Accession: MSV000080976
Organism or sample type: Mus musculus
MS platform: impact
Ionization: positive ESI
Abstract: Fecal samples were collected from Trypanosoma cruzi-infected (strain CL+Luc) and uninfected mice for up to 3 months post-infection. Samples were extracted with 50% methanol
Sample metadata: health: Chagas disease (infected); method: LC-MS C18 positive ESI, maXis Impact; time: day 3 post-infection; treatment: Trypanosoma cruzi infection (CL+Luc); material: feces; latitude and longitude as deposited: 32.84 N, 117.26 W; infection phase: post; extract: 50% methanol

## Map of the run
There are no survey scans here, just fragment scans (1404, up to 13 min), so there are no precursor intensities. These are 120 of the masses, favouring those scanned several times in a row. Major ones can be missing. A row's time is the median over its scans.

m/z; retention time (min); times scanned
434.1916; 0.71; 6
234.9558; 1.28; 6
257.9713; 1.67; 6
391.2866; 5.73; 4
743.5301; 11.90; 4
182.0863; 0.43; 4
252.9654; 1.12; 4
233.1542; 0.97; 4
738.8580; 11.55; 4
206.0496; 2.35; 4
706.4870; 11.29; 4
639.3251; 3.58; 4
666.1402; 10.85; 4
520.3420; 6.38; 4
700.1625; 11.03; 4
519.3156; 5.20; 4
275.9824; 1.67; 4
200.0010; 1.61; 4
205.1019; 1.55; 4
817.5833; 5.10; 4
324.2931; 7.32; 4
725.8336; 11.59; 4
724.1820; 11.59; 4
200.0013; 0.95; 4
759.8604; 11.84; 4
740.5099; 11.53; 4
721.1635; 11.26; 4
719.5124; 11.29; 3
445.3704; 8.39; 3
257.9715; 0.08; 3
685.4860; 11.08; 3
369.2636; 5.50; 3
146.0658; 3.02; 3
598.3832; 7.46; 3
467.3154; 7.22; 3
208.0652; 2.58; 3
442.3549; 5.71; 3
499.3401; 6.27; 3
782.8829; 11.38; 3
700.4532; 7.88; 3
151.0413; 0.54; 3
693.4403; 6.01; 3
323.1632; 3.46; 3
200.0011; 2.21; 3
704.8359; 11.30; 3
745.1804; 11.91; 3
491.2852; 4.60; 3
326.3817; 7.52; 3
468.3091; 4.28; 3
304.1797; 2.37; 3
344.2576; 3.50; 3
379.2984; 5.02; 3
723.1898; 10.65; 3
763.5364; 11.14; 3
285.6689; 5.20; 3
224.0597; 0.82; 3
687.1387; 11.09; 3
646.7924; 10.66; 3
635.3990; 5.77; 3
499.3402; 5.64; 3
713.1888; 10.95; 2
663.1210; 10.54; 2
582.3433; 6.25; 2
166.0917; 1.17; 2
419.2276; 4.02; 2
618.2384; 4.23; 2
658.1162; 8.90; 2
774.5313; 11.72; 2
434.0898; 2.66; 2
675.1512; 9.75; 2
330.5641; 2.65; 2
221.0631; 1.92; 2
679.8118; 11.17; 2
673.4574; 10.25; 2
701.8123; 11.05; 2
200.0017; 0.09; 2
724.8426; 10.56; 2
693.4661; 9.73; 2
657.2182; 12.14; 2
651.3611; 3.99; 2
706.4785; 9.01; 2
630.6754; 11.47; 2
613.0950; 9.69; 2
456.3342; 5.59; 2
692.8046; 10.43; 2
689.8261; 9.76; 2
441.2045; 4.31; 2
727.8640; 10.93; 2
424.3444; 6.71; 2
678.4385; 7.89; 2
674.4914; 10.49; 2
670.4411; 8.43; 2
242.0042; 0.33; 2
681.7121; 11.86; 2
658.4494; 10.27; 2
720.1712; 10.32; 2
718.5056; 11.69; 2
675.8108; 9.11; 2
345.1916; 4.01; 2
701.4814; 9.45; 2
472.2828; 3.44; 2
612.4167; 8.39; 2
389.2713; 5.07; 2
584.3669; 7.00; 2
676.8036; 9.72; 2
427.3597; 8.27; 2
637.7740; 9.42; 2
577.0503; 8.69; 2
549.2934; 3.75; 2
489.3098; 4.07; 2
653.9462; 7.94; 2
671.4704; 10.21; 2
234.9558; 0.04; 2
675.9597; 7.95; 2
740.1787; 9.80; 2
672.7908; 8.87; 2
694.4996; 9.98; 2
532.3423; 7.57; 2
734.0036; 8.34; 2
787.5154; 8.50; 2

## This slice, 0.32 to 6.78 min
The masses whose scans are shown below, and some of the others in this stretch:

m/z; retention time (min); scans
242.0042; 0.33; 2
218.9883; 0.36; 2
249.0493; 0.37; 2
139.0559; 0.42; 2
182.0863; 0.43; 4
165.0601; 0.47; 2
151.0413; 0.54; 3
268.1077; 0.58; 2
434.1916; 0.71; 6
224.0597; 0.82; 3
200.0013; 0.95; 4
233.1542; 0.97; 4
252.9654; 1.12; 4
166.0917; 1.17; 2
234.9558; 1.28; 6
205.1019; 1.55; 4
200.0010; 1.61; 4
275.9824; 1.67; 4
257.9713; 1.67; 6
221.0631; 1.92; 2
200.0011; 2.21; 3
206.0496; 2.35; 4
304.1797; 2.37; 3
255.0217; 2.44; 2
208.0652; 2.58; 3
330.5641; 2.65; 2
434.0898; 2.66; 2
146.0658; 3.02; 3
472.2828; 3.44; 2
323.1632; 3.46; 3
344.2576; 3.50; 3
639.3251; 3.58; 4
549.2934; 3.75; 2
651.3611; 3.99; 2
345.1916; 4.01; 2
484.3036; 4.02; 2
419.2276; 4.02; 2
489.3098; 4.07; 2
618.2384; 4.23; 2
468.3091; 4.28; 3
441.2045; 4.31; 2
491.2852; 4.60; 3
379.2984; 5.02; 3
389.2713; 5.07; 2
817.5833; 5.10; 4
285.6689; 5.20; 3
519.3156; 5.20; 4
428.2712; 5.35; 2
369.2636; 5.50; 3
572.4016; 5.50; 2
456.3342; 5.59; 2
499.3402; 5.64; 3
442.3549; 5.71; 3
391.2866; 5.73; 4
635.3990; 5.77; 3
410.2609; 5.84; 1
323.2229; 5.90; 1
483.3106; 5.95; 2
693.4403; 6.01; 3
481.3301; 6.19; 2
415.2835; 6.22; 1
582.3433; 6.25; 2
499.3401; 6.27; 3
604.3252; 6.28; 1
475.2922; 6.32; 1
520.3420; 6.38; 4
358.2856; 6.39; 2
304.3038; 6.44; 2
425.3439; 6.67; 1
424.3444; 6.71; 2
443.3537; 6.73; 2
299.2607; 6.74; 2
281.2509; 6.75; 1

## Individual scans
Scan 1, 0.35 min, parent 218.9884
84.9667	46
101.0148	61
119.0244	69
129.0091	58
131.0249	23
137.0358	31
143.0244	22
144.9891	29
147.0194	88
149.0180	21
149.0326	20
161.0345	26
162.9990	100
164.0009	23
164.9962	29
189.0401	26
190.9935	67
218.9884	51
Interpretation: Precursor loses CO to 190.9935, C2H2O3 to 144.9891.

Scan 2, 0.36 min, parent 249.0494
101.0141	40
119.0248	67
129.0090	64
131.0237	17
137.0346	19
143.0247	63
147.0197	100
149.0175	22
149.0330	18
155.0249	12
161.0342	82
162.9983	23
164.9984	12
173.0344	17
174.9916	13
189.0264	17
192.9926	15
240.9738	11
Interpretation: Reads as calcium adduct ion (CaC11H14N2Cl+).

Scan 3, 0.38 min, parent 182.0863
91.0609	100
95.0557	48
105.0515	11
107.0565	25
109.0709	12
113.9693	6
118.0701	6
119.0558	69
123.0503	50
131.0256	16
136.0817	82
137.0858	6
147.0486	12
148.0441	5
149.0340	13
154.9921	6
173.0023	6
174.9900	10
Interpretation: Precursor loses H2O + NH3 to 147.0486, CH2O2 to 136.0817.

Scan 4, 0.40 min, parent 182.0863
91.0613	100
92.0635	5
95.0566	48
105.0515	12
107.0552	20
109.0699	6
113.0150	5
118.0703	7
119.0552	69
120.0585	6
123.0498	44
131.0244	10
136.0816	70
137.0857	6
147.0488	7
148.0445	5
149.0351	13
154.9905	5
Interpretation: Precursor loses CH2O2 to 136.0816, C2H5NO2 to 107.0552.

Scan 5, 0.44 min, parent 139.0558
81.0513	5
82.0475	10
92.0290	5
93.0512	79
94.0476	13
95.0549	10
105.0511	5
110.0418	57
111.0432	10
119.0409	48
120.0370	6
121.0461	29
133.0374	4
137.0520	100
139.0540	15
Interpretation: Precursor loses H2O to 121.0461, CH2O2 to 93.0512.

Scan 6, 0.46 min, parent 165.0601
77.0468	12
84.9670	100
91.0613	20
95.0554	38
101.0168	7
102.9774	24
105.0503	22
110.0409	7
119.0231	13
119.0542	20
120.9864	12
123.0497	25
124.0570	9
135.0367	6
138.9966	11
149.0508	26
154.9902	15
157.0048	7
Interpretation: Precursor loses C2H2O to 123.0497, CH2O2 to 119.0542.

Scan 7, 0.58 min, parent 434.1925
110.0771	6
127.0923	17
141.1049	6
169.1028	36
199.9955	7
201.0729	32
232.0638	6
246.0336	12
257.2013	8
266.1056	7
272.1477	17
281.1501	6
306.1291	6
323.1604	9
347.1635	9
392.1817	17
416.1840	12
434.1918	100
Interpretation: Ion C17H32N5O4S2+, likely [M+H]+ of C17H31N5O4S2; structure open. A better scan would help confirm this.
Peaks: 169.1028: C13H13+ | 199.9955: C6H6N3OS2+ | 266.1056: C14H20NS2+ loss of C3H12N4O4 | 306.1291: C15H20N3O2S+ | 323.1604: C12H27N4O2S2+ loss of C5H5NO2 | 392.1817: C15H30N5O3S2+ loss of C2H2O | 416.1840: C17H30N5O3S2+ loss of H2O | 434.1918: C17H32N5O4S2+ (precursor)

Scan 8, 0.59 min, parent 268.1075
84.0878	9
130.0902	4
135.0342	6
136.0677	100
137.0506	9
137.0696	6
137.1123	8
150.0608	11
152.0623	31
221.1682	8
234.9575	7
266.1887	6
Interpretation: Ion formula probably C10H14N5O4+. A better scan would help confirm this. Some main peaks are unassigned, so the spectrum may be mixed.

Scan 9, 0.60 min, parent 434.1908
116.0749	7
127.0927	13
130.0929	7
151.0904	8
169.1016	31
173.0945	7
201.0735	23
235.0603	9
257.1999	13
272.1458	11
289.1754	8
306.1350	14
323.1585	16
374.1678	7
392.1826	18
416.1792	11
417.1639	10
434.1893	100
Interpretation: Ion C17H32N5O4S2+, likely [M+H]+ of C17H31N5O4S2; structure open. A better scan would help confirm this.
Peaks: 151.0904: C5H15N2OS+ | 169.1016: C13H13+ | 173.0945: C7H13N2O3+ | 201.0735: C13H13S+ | 257.1999: C12H25N4O2+ loss of C5H7NO2S2 | 306.1350: C12H24N3O2S2+ loss of C5H8N2O2 | 374.1678: C15H28N5O2S2+ loss of C2H4O2 | 392.1826: C15H30N5O3S2+ loss of C2H2O | 416.1792: C17H30N5O3S2+ loss of H2O | 417.1639: C17H29N4O4S2+ loss of NH3 | 434.1893: C17H32N5O4S2+ (precursor)

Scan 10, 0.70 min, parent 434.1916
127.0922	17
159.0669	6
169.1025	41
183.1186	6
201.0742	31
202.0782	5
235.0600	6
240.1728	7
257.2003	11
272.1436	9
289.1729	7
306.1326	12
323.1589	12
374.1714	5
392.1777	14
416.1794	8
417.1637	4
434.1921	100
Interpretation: Ion C17H32N5O4S2+, likely [M+H]+ of C17H31N5O4S2; structure open. A better scan would help confirm this.
Peaks: 169.1025: C13H13+ | 183.1186: C14H15+ | 201.0742: C13H13S+ | 240.1728: C12H22N3O2+ loss of C5H10N2O2S2 | 289.1729: C12H25N4O2S+ loss of C5H7NO2S | 306.1326: C12H24N3O2S2+ loss of C5H8N2O2 | 323.1589: C12H27N4O2S2+ loss of C5H5NO2 | 374.1714: C15H28N5O2S2+ loss of C2H4O2 | 392.1777: C15H30N5O3S2+ loss of C2H2O | 416.1794: C17H30N5O3S2+ loss of H2O | 417.1637: C17H29N4O4S2+ loss of NH3 | 434.1921: C17H32N5O4S2+ (precursor)

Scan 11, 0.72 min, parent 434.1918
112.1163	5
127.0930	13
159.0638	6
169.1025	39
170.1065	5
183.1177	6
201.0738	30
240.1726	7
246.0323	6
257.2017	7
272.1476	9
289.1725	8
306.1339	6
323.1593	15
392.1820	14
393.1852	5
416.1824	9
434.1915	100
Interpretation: Ion C17H32N5O4S2+, likely [M+H]+ of C17H31N5O4S2; structure open.
Peaks: 169.1025: C13H13+ | 183.1177: C14H15+ | 201.0738: C13H13S+ | 240.1726: C12H22N3O2+ loss of C5H10N2O2S2 | 289.1725: C12H25N4O2S+ loss of C5H7NO2S | 306.1339: C12H24N3O2S2+ loss of C5H8N2O2 | 323.1593: C12H27N4O2S2+ loss of C5H5NO2 | 392.1820: C15H30N5O3S2+ loss of C2H2O | 416.1824: C17H30N5O3S2+ loss of H2O | 434.1915: C17H32N5O4S2+ (precursor)

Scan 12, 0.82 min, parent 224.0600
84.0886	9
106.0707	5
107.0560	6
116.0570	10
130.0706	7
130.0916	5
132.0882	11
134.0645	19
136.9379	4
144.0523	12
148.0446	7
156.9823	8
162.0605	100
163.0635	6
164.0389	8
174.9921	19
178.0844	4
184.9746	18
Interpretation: Ion formula probably C7H14NO5S+. This ion alone may not settle the call.
Peaks: 134.0645: C5H12NOS+ loss of C2H2O4 | 148.0446: C5H10NO2S+ loss of C2H4O3 | 162.0605: C6H12NO2S+ loss of CH2O3 | 164.0389: C5H10NO3S+ loss of C2H4O2

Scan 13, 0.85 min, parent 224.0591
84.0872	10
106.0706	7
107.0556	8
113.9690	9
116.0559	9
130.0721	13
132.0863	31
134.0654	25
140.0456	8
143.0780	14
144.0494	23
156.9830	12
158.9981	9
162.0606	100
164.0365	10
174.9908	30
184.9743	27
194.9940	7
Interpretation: Ion formula probably C7H14NO5S+. This ion alone may not settle the call.
Peaks: 106.0706: C4H12NS+ loss of C3H2O5 | 134.0654: C5H12NOS+ loss of C2H2O4 | 144.0494: C6H10NOS+ loss of CH4O4 | 162.0606: C6H12NO2S+ loss of CH2O3

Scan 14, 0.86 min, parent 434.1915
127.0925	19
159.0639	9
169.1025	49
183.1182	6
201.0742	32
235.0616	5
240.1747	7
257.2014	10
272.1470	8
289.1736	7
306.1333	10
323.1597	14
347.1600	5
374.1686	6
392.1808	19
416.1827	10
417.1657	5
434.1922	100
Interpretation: Ion C17H32N5O4S2+, likely [M+H]+ of C17H31N5O4S2; structure open. A better scan would help confirm this.
Peaks: 169.1025: C13H13+ | 183.1182: C14H15+ | 201.0742: C13H13S+ | 289.1736: C12H25N4O2S+ loss of C5H7NO2S | 306.1333: C12H24N3O2S2+ loss of C5H8N2O2 | 323.1597: C12H27N4O2S2+ loss of C5H5NO2 | 347.1600: C14H27N4O2S2+ loss of C3H5NO2 | 374.1686: C15H28N5O2S2+ loss of C2H4O2 | 392.1808: C15H30N5O3S2+ loss of C2H2O | 416.1827: C17H30N5O3S2+ loss of H2O | 417.1657: C17H29N4O4S2+ loss of NH3 | 434.1922: C17H32N5O4S2+ (precursor)

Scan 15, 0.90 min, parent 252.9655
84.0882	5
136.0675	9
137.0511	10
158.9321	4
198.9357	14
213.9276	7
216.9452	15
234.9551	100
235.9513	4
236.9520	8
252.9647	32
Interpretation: Reads as inorganic or metal-containing ion.

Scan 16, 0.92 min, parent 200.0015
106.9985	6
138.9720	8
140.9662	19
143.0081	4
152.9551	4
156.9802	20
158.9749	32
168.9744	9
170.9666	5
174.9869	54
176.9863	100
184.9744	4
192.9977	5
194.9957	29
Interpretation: Reads as inorganic or metal-containing ion.

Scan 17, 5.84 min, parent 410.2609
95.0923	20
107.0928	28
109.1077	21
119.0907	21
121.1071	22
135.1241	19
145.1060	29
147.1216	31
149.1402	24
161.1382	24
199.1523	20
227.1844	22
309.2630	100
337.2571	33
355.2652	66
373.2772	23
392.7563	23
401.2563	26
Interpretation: Small ions: 149.1402 C5H17N4O+.

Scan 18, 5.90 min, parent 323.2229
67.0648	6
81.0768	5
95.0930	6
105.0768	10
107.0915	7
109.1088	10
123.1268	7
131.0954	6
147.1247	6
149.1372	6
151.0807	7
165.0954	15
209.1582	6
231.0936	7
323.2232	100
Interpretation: Ion formula probably C19H31O4+. A better scan would help confirm this.

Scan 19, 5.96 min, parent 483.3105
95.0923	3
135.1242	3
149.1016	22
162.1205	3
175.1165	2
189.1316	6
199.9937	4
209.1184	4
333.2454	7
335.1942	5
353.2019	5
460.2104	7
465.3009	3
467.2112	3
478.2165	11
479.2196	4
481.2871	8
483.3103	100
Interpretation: Precursor loses H2O to 465.3009.

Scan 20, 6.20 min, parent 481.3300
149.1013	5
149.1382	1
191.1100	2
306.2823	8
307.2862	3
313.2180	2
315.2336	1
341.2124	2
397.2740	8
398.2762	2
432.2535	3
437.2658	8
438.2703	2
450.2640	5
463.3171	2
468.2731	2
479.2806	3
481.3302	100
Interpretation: Precursor loses H2O to 463.3171.

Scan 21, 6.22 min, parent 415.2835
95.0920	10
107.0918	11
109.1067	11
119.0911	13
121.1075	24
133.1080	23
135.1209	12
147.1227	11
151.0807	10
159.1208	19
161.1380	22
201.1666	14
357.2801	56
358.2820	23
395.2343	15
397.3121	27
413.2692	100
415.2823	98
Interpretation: The ion is C24H40NaO4+.

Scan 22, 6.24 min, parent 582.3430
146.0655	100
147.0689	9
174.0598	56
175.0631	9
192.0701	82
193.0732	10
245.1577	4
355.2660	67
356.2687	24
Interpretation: The ion is C34H48NO7+. A better scan would help confirm this.

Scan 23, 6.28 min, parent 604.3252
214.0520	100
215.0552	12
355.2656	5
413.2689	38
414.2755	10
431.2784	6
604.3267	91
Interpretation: Ion formula probably C34H47NNaO7+.
Peaks: 214.0520: C12H8NO3+ | 604.3267: C34H47NNaO7+ (precursor)
Structure candidates for C34H47NO7 [M+Na]+, most likely first: 23% CC(CCC(=O)O)C1CCC2C3C(O)CC4CC(OC(=O)CC5C(=O)Nc6ccccc65)CCC4(C)C3CC(O)C12C (in silico) | 77% something else

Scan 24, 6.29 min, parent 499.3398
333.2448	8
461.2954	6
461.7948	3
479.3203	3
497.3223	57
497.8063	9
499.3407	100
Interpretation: Candidate ion formulas, none certain: C26H47N2O7+, score 0.29.

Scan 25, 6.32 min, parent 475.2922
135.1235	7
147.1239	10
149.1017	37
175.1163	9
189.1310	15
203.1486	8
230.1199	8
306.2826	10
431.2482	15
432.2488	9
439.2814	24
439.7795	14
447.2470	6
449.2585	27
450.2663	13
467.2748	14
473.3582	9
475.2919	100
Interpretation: Small ions: 147.1239 C5H15N4O+.

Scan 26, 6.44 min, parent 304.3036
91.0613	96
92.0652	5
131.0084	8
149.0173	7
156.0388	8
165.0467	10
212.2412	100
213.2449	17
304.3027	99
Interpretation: Ion formula probably C21H38N+. A better scan would help confirm this. Some main peaks are unassigned, so the spectrum may be mixed.

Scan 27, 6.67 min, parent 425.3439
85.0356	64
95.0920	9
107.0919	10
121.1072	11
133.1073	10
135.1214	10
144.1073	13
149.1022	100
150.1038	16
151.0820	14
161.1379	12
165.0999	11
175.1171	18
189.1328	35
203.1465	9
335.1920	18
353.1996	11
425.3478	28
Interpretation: Ion formula probably C29H45O2+. Some main peaks are unassigned, so the spectrum may be mixed.

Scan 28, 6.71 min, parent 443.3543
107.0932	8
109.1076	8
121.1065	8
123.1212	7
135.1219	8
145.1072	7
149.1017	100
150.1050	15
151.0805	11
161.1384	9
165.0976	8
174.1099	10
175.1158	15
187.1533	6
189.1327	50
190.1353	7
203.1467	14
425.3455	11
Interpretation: The ion is C29H47O3+. A better scan would help confirm this. Some main peaks are unassigned, so the spectrum may be mixed.

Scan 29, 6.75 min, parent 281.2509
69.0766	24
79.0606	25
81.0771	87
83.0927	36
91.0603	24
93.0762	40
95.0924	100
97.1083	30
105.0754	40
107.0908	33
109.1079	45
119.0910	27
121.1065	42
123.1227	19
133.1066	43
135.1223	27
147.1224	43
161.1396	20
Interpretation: Not annotated.

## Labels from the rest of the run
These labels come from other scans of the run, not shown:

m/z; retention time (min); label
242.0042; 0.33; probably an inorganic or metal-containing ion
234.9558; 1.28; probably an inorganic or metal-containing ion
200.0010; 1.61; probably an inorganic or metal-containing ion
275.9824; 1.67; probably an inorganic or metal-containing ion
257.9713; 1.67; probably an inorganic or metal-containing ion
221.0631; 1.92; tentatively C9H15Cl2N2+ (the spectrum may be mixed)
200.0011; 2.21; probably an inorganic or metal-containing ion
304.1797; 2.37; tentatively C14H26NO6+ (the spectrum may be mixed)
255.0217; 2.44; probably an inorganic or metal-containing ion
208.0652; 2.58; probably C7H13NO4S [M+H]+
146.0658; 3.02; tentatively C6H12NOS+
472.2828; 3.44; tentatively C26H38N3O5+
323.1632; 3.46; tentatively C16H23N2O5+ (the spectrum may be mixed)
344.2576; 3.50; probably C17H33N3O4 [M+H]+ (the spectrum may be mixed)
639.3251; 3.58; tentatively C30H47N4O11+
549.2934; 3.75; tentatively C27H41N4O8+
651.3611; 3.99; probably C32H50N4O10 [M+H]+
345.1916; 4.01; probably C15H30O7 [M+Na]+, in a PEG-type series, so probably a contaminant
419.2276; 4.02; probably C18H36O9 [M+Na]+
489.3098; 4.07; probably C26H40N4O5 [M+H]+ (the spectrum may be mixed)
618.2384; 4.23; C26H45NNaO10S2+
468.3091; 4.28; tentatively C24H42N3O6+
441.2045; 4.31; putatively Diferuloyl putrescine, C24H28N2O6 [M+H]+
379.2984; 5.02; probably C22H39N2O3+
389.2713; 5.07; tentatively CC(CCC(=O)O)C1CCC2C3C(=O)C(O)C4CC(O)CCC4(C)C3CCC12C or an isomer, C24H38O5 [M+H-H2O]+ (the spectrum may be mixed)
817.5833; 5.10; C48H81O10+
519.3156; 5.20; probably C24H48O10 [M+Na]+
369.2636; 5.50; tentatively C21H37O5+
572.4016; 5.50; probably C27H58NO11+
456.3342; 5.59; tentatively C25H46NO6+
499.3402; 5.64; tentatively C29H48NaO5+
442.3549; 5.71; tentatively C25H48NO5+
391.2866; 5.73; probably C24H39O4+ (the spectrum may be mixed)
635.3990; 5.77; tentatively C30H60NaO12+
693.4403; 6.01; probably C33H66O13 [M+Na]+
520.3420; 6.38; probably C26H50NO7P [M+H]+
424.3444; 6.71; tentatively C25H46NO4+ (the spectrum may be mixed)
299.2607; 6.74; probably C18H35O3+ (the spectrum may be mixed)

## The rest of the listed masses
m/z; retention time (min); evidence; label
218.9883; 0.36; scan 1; unknown
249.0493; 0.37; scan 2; probably a calcium adduct ion
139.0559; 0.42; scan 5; unknown
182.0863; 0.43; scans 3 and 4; unknown
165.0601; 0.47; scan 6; unknown
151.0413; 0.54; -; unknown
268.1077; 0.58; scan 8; tentatively C10H14N5O4+ (the spectrum may be mixed)
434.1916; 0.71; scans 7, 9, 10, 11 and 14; probably C17H31N5O4S2 [M+H]+
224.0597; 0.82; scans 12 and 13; tentatively C7H14NO5S+
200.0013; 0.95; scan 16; probably an inorganic or metal-containing ion
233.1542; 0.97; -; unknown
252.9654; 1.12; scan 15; probably an inorganic or metal-containing ion
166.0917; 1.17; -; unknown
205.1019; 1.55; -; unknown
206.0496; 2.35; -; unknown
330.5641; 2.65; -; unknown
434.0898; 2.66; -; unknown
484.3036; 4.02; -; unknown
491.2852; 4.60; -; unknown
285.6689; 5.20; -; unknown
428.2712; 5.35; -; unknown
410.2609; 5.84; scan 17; unknown
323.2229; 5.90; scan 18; tentatively C19H31O4+
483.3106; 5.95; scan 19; unknown
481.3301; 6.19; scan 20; unknown
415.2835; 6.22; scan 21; probably C24H40NaO4+
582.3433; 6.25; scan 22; probably C34H48NO7+
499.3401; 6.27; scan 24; unknown
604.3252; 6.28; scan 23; tentatively C34H47NNaO7+
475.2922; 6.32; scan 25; unknown
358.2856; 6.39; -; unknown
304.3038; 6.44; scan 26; tentatively C21H38N+ (the spectrum may be mixed)
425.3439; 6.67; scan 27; tentatively C29H45O2+ (the spectrum may be mixed)
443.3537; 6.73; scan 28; probably C29H47O3+ (the spectrum may be mixed)
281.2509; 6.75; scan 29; unknown